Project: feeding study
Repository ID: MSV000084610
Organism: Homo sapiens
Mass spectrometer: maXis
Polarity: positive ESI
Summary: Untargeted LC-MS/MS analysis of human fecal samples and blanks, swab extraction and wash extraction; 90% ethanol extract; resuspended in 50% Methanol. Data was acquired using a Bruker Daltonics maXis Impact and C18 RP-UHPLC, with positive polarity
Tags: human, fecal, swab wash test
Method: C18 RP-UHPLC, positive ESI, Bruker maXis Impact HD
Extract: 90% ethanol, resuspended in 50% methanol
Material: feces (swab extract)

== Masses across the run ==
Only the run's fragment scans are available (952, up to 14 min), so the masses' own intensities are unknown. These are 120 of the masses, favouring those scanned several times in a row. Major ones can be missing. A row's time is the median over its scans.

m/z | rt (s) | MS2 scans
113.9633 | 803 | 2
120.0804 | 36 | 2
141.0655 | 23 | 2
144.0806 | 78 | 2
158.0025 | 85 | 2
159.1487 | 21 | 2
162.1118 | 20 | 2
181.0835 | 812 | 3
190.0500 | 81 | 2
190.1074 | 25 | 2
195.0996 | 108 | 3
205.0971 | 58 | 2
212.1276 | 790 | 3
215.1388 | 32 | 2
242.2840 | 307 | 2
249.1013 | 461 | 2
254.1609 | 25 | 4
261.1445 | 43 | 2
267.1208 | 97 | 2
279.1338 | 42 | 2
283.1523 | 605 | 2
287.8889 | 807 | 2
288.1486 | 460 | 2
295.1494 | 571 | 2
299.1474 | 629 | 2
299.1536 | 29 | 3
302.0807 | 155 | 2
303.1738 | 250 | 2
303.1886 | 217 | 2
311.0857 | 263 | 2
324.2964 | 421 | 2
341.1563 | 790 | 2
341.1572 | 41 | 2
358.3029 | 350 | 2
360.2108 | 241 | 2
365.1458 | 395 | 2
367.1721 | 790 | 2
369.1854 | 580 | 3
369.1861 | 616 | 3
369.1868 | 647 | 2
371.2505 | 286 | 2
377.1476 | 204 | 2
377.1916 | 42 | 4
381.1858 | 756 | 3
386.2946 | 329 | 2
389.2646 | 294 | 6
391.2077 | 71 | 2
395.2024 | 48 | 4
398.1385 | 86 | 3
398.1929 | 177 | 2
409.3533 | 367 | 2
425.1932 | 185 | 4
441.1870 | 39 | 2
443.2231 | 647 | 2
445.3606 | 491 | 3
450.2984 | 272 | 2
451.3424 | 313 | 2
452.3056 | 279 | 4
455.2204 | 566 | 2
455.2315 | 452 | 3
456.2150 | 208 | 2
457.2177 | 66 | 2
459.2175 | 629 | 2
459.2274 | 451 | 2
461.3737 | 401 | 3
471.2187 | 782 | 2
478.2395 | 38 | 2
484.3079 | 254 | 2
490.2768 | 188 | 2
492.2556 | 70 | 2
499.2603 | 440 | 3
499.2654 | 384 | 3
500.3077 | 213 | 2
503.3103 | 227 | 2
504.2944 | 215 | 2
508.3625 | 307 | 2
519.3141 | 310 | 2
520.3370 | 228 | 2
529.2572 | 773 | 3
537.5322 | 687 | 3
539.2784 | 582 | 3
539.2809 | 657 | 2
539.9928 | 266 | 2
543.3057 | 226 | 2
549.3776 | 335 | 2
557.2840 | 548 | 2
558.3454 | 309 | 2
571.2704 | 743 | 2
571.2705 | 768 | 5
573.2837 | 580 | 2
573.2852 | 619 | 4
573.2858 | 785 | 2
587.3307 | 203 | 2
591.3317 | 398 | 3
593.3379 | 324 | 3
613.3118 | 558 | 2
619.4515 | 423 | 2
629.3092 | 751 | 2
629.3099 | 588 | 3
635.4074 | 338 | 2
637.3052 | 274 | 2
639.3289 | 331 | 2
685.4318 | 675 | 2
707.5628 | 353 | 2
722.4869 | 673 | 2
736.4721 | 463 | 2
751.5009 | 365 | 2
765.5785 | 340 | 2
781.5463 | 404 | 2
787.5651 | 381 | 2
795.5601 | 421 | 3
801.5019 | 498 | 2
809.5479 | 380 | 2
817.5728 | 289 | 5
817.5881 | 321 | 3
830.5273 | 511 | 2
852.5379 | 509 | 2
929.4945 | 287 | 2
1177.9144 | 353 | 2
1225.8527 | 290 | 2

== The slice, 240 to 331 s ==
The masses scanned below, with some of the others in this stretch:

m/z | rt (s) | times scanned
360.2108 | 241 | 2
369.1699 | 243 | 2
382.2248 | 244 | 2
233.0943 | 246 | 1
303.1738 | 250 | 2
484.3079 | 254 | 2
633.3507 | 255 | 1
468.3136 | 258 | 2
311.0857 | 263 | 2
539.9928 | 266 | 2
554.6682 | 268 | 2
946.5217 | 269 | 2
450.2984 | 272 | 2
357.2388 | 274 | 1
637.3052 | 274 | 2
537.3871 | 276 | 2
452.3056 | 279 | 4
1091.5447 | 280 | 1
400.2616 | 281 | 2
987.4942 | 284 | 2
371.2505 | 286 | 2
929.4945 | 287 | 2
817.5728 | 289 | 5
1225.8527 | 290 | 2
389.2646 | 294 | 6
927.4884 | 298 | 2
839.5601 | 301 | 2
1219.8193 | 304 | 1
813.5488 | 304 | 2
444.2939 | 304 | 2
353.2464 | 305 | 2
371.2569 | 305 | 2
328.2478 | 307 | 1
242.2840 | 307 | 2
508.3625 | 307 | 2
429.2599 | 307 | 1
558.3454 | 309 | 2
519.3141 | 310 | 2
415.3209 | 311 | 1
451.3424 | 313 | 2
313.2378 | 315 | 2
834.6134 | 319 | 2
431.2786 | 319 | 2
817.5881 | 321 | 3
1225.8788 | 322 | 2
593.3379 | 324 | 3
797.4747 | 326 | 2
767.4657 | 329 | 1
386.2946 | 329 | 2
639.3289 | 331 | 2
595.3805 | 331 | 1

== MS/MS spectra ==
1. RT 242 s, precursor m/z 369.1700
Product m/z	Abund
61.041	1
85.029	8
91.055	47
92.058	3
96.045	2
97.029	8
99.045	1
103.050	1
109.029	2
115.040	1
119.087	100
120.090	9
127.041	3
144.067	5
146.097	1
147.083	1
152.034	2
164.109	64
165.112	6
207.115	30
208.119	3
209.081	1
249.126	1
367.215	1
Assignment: [M+H]+ of C17H24N2O7, probably CCC(C(=O)NC(=O)NC1OC(CO)C(O)C(O)C1O)c1ccccc1. Class: Benzene and substituted derivatives.
Possible structures for C17H24N2O7 [M+H]+ (probability):
- CCC(C(=O)NC(=O)NC1OC(CO)C(O)C(O)C1O)c1ccccc1 (0.77)
- none of these (0.23)
Annotated peaks:
- 85.029 C4H5O2+
- 91.055 C7H7+ benzyl/tropylium
- 97.029 C5H5O2+
- 119.087 C9H11+ (*C(CC)c1ccccc1)
- 144.067 C6H10NO3+
- 164.109 C10H14NO+ (*NC(=O)C(CC)c1ccccc1)

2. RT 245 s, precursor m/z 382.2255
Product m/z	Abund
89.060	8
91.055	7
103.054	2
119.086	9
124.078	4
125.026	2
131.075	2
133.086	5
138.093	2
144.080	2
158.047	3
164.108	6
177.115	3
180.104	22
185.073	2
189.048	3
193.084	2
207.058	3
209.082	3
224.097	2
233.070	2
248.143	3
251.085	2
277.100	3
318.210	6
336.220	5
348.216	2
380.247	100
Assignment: Tentative composition C20H32NO6+. A better scan would help confirm this. Some main peaks are unassigned, so the spectrum may be mixed.

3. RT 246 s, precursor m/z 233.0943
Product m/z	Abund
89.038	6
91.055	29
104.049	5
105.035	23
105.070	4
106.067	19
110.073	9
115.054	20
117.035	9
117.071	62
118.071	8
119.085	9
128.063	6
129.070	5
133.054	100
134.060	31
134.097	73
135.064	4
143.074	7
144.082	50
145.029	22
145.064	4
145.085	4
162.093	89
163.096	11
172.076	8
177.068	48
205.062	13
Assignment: Tentatively Phenobarbital, CCC1(c2ccccc2)C(=O)N=C(O)NC1=O (C12H12N2O3, [M+H]+).
Possible structures for C12H12N2O3 [M+H]+ (probability):
- Phenobarbital, CCC1(c2ccccc2)C(=O)N=C(O)NC1=O (0.53)
- 5-(3-ethylphenyl)-1,3-diazinane-2,4,6-trione, CCc1cccc(C2C(=O)NC(=O)NC2=O)c1 (0.06)
- 5-[ethoxy(phenyl)methylidene]imidazolidine-2,4-dione, CCOC(=C1NC(=O)NC1=O)c1ccccc1 (0.04)
- 5-(2-ethylphenyl)-1,3-diazinane-2,4,6-trione, CCc1ccccc1C1C(=O)NC(=O)NC1=O (0.03)
- none of these (0.34)
Annotated peaks:
- 89.038 C7H5+
- 91.055 C7H7+
- 104.049 C7H6N+
- 105.035 C7H5O+
- 105.070 C8H9+
- 115.054 C9H7+
- 117.035 C8H5O+
- 117.071 C9H9+
- 119.085 C9H11+
- 129.070 C10H9+
- 134.060 C8H8NO+ loss of C4H5NO2
- 134.097 C9H12N+ loss of C3HNO3
- 144.082 C10H10N+ loss of C2H3NO3
- 145.029 C9H5O2+ loss of C3H8N2O
- 145.064 C10H9O+ loss of C2H4N2O2
- 162.093 C10H12NO+ loss of C2HNO2
- 172.076 C11H10NO+ loss of CH3NO2
- 205.062 C10H9N2O3+ loss of C2H4

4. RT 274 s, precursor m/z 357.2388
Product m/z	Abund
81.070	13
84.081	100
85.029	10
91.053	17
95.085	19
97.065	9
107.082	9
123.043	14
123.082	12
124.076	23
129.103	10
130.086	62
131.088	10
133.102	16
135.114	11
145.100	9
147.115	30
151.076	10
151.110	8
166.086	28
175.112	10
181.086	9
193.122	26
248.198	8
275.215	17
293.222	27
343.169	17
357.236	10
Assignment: C18H33N2O5+; most likely C18H32N2O5 as [M+H]+. No structure assigned.
Annotated peaks:
- 81.070 C6H9+
- 84.081 C5H10N+
- 85.029 C4H5O2+
- 91.053 C7H7+
- 95.085 C7H11+
- 97.065 C6H9O+
- 107.082 C3H11N2O2+
- 123.043 C7H7O2+
- 124.076 C7H10NO+
- 129.103 C6H13N2O+
- 130.086 C6H12NO2+
- 133.102 C10H13+
- 135.114 C5H15N2O2+
- 145.100 C11H13+
- 147.115 C11H15+
- 151.076 C9H11O2+
- 151.110 C10H15O+
- 166.086 C9H12NO2+
- 175.112 C12H15O+
- 181.086 C10H13O3+
- 193.122 C12H17O2+
- 275.215 C17H27N2O+
- 293.222 C17H29N2O2+ loss of CH2O2 + H2O
- 357.236 C18H33N2O5+ precursor

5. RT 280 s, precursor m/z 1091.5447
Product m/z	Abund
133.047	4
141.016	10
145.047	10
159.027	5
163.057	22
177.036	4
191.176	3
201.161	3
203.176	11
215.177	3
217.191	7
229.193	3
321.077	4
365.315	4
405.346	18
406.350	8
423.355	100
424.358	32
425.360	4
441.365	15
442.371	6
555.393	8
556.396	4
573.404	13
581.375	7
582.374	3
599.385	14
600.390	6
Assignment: Tentative composition C52H87N2O18S2+. Another ion of the same compound would help confirm this.
Annotated peaks:
- 163.057 C10H11S+
- 177.036 C10H9OS+
- 203.176 C10H23N2O2+
- 217.191 C11H25N2O2+
- 423.355 C25H47N2O3+
- 441.365 C25H49N2O4+

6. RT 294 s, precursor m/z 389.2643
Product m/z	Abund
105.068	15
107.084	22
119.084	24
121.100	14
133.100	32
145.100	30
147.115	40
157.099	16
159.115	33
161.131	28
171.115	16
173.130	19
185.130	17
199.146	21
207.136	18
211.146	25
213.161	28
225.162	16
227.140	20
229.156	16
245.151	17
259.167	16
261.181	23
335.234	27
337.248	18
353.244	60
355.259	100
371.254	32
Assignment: The ion is C24H37O4+. Class: Steroids and steroid derivatives.
Possible structures for C24H40O6 [M+H-2H2O]+ (probability):
- CC(CCC(=O)OO)C1CCC2C3C(O)CC4CC(O)CCC4(C)C3CC(O)C12C (0.15)
- 1beta-Hydroxycholic acid, CC(CCC(=O)O)C1CCC2C3C(O)CC4CC(O)CC(O)C4(C)C3CC(O)C12C (0.04)
- none of these (0.81)
Annotated peaks:
- 105.068 C8H9+
- 107.084 C8H11+
- 119.084 C9H11+
- 121.100 C9H13+
- 133.100 C10H13+
- 145.100 C11H13+
- 147.115 C11H15+
- 157.099 C12H13+
- 159.115 C12H15+
- 161.131 C12H17+
- 171.115 C13H15+
- 199.146 C15H19+
- 207.136 C13H19O2+
- 211.146 C16H19+
- 213.161 C16H21+
- 225.162 C17H21+
- 229.156 C16H21O+
- 245.151 C16H21O2+
- 259.167 C17H23O2+
- 335.234 C24H31O+ loss of 3 H2O
- 353.244 C24H33O2+ loss of 2 H2O
- 371.254 C24H35O3+ loss of H2O

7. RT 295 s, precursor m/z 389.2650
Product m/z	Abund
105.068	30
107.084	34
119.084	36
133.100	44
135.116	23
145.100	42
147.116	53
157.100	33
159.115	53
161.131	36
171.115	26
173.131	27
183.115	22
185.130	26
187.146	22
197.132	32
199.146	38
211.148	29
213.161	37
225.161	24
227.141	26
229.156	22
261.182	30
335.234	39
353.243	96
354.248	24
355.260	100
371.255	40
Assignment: The ion is C24H37O4+. Class: Steroids and steroid derivatives.
Annotated peaks:
- 105.068 C8H9+
- 107.084 C8H11+
- 119.084 C9H11+
- 133.100 C10H13+
- 135.116 C10H15+
- 145.100 C11H13+
- 147.116 C11H15+
- 157.100 C12H13+
- 159.115 C12H15+
- 161.131 C12H17+
- 171.115 C13H15+
- 173.131 C13H17+
- 183.115 C14H15+
- 185.130 C14H17+
- 187.146 C14H19+
- 197.132 C15H17+
- 199.146 C15H19+
- 211.148 C16H19+
- 213.161 C16H21+
- 225.161 C17H21+
- 227.141 C16H19O+
- 229.156 C16H21O+
- 261.182 C17H25O2+
- 335.234 C24H31O+ loss of 3 H2O
- 353.243 C24H33O2+ loss of 2 H2O
- 371.255 C24H35O3+ loss of H2O

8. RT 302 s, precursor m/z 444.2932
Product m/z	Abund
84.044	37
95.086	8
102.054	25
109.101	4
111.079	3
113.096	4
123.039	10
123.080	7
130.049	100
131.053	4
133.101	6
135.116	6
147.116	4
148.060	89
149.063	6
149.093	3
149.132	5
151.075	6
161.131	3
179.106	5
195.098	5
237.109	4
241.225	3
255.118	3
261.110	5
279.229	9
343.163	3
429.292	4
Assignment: Tentatively 2-(17-carboxyheptadecanoylamino)pentanedioic acid, O=C(O)CCCCCCCCCCCCCCCCC(=O)NC(CCC(=O)O)C(=O)O or a related isomer (C23H41NO7, [M+H]+).
Possible structures for C23H41NO7 [M+H]+ (probability):
- 2-(17-carboxyheptadecanoylamino)pentanedioic acid, O=C(O)CCCCCCCCCCCCCCCCC(=O)NC(CCC(=O)O)C(=O)O (0.17)
- O=C(O)CCC(NC(=O)CCCCCCCC1OC1CCCCCCCCO)C(=O)O (in silico) (0.05)
- CCCCCCC(O)CC1OC1CCCCCCCC(=O)NC(CCC(=O)O)C(=O)O (in silico) (0.04)
- none of these (0.74)
Annotated peaks:
- 84.044 C4H6NO+
- 95.086 C7H11+
- 102.054 C4H8NO2+
- 109.101 C8H13+
- 130.049 C5H8NO3+
- 133.101 C10H13+
- 135.116 C10H15+
- 148.060 C5H10NO4+
- 149.132 C11H17+
- 151.075 C9H11O2+
- 179.106 C11H15O2+
- 279.229 C18H31O2+

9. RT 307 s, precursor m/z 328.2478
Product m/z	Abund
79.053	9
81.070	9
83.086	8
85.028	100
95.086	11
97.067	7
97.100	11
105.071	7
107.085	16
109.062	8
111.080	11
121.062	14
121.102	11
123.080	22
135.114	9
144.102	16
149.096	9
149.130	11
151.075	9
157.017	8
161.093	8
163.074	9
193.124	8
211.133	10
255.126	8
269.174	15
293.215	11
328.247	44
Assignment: Tentative composition C18H34NO4+.
Annotated peaks:
- 79.053 C6H7+
- 81.070 C6H9+
- 83.086 C6H11+
- 85.028 C4H5O2+
- 95.086 C7H11+
- 97.067 C6H9O+
- 97.100 C7H13+
- 105.071 C8H9+
- 107.085 C8H11+
- 111.080 C7H11O+
- 121.102 C9H13+
- 144.102 C7H14NO2+
- 149.096 C10H13O+
- 151.075 C9H11O2+
- 163.074 C10H11O2+
- 211.133 C12H19O3+
- 269.174 C15H25O4+ loss of C3H9N
- 328.247 C18H34NO4+ precursor

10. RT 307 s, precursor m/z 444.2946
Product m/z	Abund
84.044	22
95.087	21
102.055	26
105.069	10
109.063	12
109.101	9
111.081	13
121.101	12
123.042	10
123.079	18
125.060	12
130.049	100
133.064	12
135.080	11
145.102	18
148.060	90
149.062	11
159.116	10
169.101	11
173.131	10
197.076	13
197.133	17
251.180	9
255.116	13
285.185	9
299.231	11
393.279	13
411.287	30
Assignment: [M+H]+ of C23H41NO7; probably 2-(17-carboxyheptadecanoylamino)pentanedioic acid, O=C(O)CCCCCCCCCCCCCCCCC(=O)NC(CCC(=O)O)C(=O)O or a near isomer.
Annotated peaks:
- 84.044 C4H6NO+
- 95.087 C7H11+
- 102.055 C4H8NO2+
- 105.069 C8H9+
- 109.063 C7H9O+
- 109.101 C8H13+
- 111.081 C7H11O+
- 121.101 C9H13+
- 125.060 C7H9O2+
- 130.049 C5H8NO3+
- 133.064 C9H9O+
- 135.080 C9H11O+
- 145.102 C11H13+
- 148.060 C5H10NO4+
- 159.116 C12H15+
- 169.101 C13H13+
- 173.131 C13H17+
- 197.133 C15H17+

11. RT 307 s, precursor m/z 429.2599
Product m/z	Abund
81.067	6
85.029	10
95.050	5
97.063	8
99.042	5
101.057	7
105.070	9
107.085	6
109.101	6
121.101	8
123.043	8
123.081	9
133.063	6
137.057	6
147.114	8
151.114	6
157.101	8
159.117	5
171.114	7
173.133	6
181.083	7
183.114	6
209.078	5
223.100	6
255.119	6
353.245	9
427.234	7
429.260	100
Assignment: Tentatively 3-alpha-7-beta-12-keto, CC(CCC(=O)O)C1CCC2C3C(O)CC4CC(O)CCC4(C)C3CC(=O)C12C (C24H38O5, [M+Na]+). Another ion of the same compound would help confirm this.
Annotated peaks:
- 85.029 C4H5O2+
- 95.050 C6H7O+
- 105.070 C8H9+
- 109.101 C8H13+
- 121.101 C9H13+
- 133.063 C7H10NaO+
- 137.057 C6H10NaO2+
- 157.101 C12H13+
- 159.117 C12H15+
- 173.133 C13H17+
- 181.083 C8H14NaO3+
- 255.119 C11H20NaO5+
- 429.260 C24H38NaO5+ precursor

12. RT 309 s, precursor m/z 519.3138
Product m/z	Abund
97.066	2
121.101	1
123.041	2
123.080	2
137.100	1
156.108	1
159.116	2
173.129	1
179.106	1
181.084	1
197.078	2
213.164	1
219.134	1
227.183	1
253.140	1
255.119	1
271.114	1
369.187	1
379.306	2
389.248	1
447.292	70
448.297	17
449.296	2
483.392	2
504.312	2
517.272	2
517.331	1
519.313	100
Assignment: C24H48NaO10+; most likely C24H48O10 as [M+Na]+. No structure assigned.
Possible structures for C24H48O10 [M+Na]+ (probability):
- CC(O)COC(C)COC(C)COC(C)COC(C)COC(C)COC(C)COCCC(=O)O (0.22)
- CC(O)COC(C)COC(C)COC(C)COC(C)COC(C)COC(C)COC(C)C(=O)O (in silico) (0.04)
- CCCCCCCOCCOCCOCCOCCOCCOCCOCCOCCC(=O)O (0.03)
- CC(CO)OCC(C)OCC(C)OCC(C)OCC(C)OCC(C)OCC(C)OCCC(=O)O (in silico) (0.03)
- none of these (0.68)

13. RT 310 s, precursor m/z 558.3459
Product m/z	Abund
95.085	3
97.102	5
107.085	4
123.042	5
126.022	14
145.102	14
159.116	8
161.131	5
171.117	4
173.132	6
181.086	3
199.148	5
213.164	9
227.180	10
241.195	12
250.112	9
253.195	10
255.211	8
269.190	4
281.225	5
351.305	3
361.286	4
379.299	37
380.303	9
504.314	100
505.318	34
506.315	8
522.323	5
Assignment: C29H52NO7S+; most likely C29H51NO7S as [M+H]+. No structure assigned. Class: Steroids and steroid derivatives.
Possible structures for C29H51NO7S [M+H]+ (probability):
- CC(CCCC(C)C1CCC2C3C(O)CC4CC(O)CCC4(C)C3CC(O)C12C)C(=O)NCCS(=O)(=O)O (0.44)
- none of these (0.56)
Annotated peaks:
- 97.102 C7H13+
- 126.022 C2H8NO3S+
- 145.102 C11H13+
- 159.116 C12H15+
- 161.131 C12H17+
- 173.132 C13H17+
- 199.148 C15H19+
- 213.164 C16H21+
- 241.195 C18H25+
- 250.112 C10H20NO4S+
- 281.225 C21H29+
- 504.314 C29H46NO4S+ loss of 3 H2O
- 506.315 C25H48NO7S+ loss of C4H4
- 522.323 C29H48NO5S+ loss of 2 H2O

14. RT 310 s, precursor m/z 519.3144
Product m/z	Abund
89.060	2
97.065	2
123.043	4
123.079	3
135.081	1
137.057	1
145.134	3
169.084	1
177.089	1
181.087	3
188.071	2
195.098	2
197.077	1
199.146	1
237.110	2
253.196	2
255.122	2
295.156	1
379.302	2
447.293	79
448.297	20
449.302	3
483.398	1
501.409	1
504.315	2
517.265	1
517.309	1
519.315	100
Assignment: C24H48NaO10+; most likely C24H48O10 as [M+Na]+. No structure assigned. Class: Carboxylic acids and derivatives.
Possible structures for C24H48O10 [M+Na]+ (probability):
- CC(O)COC(C)COC(C)COC(C)COC(C)COC(C)COC(C)COCCC(=O)O (0.22)
- CC(O)COC(C)COC(C)COC(C)COC(C)COC(C)COC(C)COC(C)C(=O)O (in silico) (0.04)
- CCCCCCCOCCOCCOCCOCCOCCOCCOCCOCCC(=O)O (0.03)
- CC(CO)OCC(C)OCC(C)OCC(C)OCC(C)OCC(C)OCC(C)OCCC(=O)O (in silico) (0.03)
- none of these (0.68)

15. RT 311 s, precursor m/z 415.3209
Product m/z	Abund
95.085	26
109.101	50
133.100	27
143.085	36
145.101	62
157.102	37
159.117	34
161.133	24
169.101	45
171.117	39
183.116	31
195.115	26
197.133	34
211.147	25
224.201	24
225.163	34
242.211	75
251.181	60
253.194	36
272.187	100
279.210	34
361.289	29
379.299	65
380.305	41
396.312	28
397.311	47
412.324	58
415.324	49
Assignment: The ion is C27H43O3+.
Annotated peaks:
- 95.085 C7H11+
- 109.101 C8H13+
- 133.100 C10H13+
- 143.085 C11H11+
- 145.101 C11H13+
- 157.102 C12H13+
- 159.117 C12H15+
- 161.133 C12H17+
- 169.101 C13H13+
- 171.117 C13H15+
- 183.116 C14H15+
- 195.115 C15H15+
- 197.133 C15H17+
- 211.147 C16H19+
- 225.163 C17H21+
- 253.194 C19H25+
- 361.289 C27H37+ loss of 3 H2O
- 379.299 C27H39O+ loss of 2 H2O
- 397.311 C27H41O2+ loss of H2O
- 415.324 C27H43O3+ precursor

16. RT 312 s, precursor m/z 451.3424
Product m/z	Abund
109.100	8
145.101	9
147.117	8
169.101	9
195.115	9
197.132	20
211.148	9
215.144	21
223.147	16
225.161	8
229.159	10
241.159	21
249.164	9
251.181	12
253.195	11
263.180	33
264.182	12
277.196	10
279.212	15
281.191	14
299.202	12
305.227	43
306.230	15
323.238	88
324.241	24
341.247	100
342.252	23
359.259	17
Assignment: C27H47O5+; most likely C27H46O5 as [M+H]+. No structure assigned. Some main peaks are unassigned, so the spectrum may be mixed.

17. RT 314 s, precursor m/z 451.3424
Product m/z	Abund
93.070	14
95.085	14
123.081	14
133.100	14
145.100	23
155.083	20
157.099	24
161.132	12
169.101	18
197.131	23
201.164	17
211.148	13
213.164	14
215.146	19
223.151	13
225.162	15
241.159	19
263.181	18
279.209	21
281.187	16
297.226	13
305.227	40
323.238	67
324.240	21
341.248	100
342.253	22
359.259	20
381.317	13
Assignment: C27H47O5+; most likely C27H46O5 as [M+H]+. No structure assigned. Some main peaks are unassigned, so the spectrum may be mixed.

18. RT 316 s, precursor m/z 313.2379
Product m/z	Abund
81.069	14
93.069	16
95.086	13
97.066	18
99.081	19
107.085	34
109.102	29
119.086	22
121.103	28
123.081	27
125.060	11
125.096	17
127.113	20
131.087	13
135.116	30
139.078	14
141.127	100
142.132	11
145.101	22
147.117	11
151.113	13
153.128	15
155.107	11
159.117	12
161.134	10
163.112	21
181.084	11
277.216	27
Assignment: The ion is C18H33O4+. A better scan would help confirm this.
Annotated peaks:
- 81.069 C6H9+
- 93.069 C7H9+
- 95.086 C7H11+
- 97.066 C6H9O+
- 99.081 C6H11O+
- 107.085 C8H11+
- 109.102 C8H13+
- 119.086 C9H11+
- 121.103 C9H13+
- 125.060 C7H9O2+
- 125.096 C8H13O+
- 127.113 C8H15O+
- 131.087 C10H11+
- 135.116 C10H15+
- 141.127 C9H17O+
- 145.101 C11H13+
- 147.117 C11H15+
- 151.113 C10H15O+
- 153.128 C10H17O+
- 155.107 C9H15O2+
- 159.117 C12H15+
- 161.134 C12H17+
- 163.112 C11H15O+
- 277.216 C18H29O2+ loss of 2 H2O

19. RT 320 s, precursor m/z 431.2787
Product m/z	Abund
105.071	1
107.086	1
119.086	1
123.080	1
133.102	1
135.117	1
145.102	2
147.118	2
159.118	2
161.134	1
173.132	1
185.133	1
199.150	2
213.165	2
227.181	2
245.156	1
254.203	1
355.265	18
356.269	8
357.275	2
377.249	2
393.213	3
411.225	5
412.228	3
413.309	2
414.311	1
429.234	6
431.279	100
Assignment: Tentative composition C24H40NaO5+. A better scan would help confirm this.
Annotated peaks:
- 105.071 C8H9+
- 107.086 C8H11+
- 119.086 C9H11+
- 133.102 C10H13+
- 135.117 C10H15+
- 145.102 C11H13+
- 147.118 C11H15+
- 159.118 C12H15+
- 161.134 C12H17+
- 185.133 C14H17+
- 199.150 C15H19+
- 213.165 C16H21+
- 227.181 C17H23+
- 245.156 C16H21O2+
- 355.265 C24H35O2+
- 431.279 C24H40NaO5+ precursor

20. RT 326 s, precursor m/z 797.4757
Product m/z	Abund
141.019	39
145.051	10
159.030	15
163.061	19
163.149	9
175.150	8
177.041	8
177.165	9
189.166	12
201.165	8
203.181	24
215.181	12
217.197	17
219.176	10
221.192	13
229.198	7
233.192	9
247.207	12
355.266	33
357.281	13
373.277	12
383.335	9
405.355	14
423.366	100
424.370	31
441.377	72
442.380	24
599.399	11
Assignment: Tentative composition C42H69O14+. A better scan would help confirm this.
Possible structures for C42H68O14 [M+H]+ (probability):
- Soyasaponin III, CC1(C)CC(O)C2(C)CCC3(C)C(=CCC4C5(C)CCC(OC6OC(C(=O)O)C(O)C(O)C6OC6OC(CO)C(O)C(O)C6O)C(C)(CO)C5CCC43C)C2C1 (0.22)
- CC1(C)CCC2(CO)C(O)CC3(C)C(=CCC4C5(C)CCC(OC6OC(C(=O)O)C(O)C(OC7OC(CO)C(O)C(O)C7O)C6O)C(C)(C)C5CCC43C)C2C1 (0.03)
- none of these (0.75)
Annotated peaks:
- 141.019 C6H5O4+
- 145.051 C6H9O4+
- 159.030 C6H7O5+
- 163.061 C6H11O5+
- 163.149 C12H19+
- 175.150 C13H19+
- 177.041 C6H9O6+
- 177.165 C13H21+
- 189.166 C14H21+
- 201.165 C15H21+
- 203.181 C15H23+
- 215.181 C16H23+
- 217.197 C16H25+
- 219.176 C15H23O+
- 221.192 C15H25O+
- 233.192 C16H25O+
- 247.207 C17H27O+
- 355.266 C24H35O2+
- 357.281 C24H37O2+
- 373.277 C24H37O3+
- 383.335 C27H43O+
- 423.366 C30H47O+
- 441.377 C30H49O2+

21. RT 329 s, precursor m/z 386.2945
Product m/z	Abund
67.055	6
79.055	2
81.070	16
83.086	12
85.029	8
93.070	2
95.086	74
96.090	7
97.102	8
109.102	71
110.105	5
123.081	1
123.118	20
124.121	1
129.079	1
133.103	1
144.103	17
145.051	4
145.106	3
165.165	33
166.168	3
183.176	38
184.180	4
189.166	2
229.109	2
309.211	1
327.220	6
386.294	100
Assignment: C21H40NO5+; most likely C21H39NO5 as [M+H]+. No structure assigned.
Annotated peaks:
- 67.055 C5H7+
- 81.070 C6H9+
- 83.086 C6H11+
- 85.029 C4H5O2+
- 95.086 C7H11+
- 97.102 C7H13+
- 109.102 C8H13+
- 123.118 C9H15+
- 144.103 C7H14NO2+
- 145.051 C6H9O4+
- 165.165 C12H21+
- 327.220 C18H31O5+ loss of C3H9N
- 386.294 C21H40NO5+ precursor

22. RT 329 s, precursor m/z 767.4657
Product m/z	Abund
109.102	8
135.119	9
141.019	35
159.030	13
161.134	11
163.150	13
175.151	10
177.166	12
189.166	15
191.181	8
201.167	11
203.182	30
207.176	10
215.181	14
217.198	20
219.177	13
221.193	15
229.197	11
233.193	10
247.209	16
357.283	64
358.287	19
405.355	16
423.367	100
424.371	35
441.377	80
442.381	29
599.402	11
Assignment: The ion is C41H67O13+.
Annotated peaks:
- 109.102 C8H13+
- 135.119 C10H15+
- 141.019 C6H5O4+
- 159.030 C6H7O5+
- 163.150 C12H19+
- 177.166 C13H21+
- 191.181 C14H23+
- 207.176 C14H23O+
- 215.181 C16H23+
- 229.197 C17H25+
- 357.283 C24H37O2+
- 441.377 C30H49O2+

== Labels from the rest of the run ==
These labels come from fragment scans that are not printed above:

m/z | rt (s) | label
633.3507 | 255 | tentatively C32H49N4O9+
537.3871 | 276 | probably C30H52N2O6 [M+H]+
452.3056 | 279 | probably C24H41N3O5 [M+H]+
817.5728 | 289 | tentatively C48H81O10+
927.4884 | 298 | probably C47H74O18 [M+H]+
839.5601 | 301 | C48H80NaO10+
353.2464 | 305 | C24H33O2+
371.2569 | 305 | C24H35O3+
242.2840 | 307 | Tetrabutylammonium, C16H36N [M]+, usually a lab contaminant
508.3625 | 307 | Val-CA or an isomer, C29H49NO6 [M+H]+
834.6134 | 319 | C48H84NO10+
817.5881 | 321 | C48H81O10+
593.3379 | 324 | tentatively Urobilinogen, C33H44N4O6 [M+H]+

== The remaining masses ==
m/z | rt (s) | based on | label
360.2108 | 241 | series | probably an ethoxylated polymer, one of a series 44.026 Da apart in neutral mass
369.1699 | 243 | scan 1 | likely CCC(C(=O)NC(=O)NC1OC(CO)C(O)C(O)C1O)c1ccccc1, C17H24N2O7 [M+H]+
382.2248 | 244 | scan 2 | tentatively C20H32NO6+ (the spectrum may be mixed), in a PEG-type series, so probably a contaminant
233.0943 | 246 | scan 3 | tentatively Phenobarbital, C12H12N2O3 [M+H]+
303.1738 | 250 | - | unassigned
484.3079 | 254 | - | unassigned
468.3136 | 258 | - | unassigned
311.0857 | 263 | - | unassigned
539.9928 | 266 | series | probably an ethoxylated polymer, one of a series 44.026 Da apart in neutral mass
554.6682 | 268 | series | probably an ethoxylated polymer, one of a series 44.026 Da apart in neutral mass
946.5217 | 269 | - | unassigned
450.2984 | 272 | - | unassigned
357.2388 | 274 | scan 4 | probably C18H32N2O5 [M+H]+
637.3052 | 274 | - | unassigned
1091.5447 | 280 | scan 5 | tentatively C52H87N2O18S2+
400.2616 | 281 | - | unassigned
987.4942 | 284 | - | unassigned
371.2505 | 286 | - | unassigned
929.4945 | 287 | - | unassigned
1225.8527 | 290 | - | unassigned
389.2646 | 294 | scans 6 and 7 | C24H37O4+
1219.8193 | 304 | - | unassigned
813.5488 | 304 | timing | probably [2M+H]+ of the molecule that gives 429.2599 (tentatively 3-alpha-7-beta-12-keto)
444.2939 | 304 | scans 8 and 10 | likely 2-(17-carboxyheptadecanoylamino)pentanedioic acid or an isomer, C23H41NO7 [M+H]+
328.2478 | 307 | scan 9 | tentatively C18H34NO4+
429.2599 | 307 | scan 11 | tentatively 3-alpha-7-beta-12-keto, C24H38O5 [M+Na]+
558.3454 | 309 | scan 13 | probably C29H51NO7S [M+H]+
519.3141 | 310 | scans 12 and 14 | probably C24H48O10 [M+Na]+
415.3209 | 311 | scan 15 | C27H43O3+
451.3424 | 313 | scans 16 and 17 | probably C27H46O5 [M+H]+ (the spectrum may be mixed)
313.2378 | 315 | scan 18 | probably C18H33O4+
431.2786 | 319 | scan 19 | tentatively C24H40NaO5+
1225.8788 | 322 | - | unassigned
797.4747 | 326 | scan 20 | tentatively C42H69O14+
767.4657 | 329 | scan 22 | C41H67O13+
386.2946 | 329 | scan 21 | probably C21H39NO5 [M+H]+
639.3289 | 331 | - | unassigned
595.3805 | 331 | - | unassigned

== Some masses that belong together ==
- At 307 s, 2 masses probably come from one molecule, tentatively 3-alpha-7-beta-12-keto (C24H38O5): 429.2599 [M+Na]+ and 813.5488 [2M+H]+.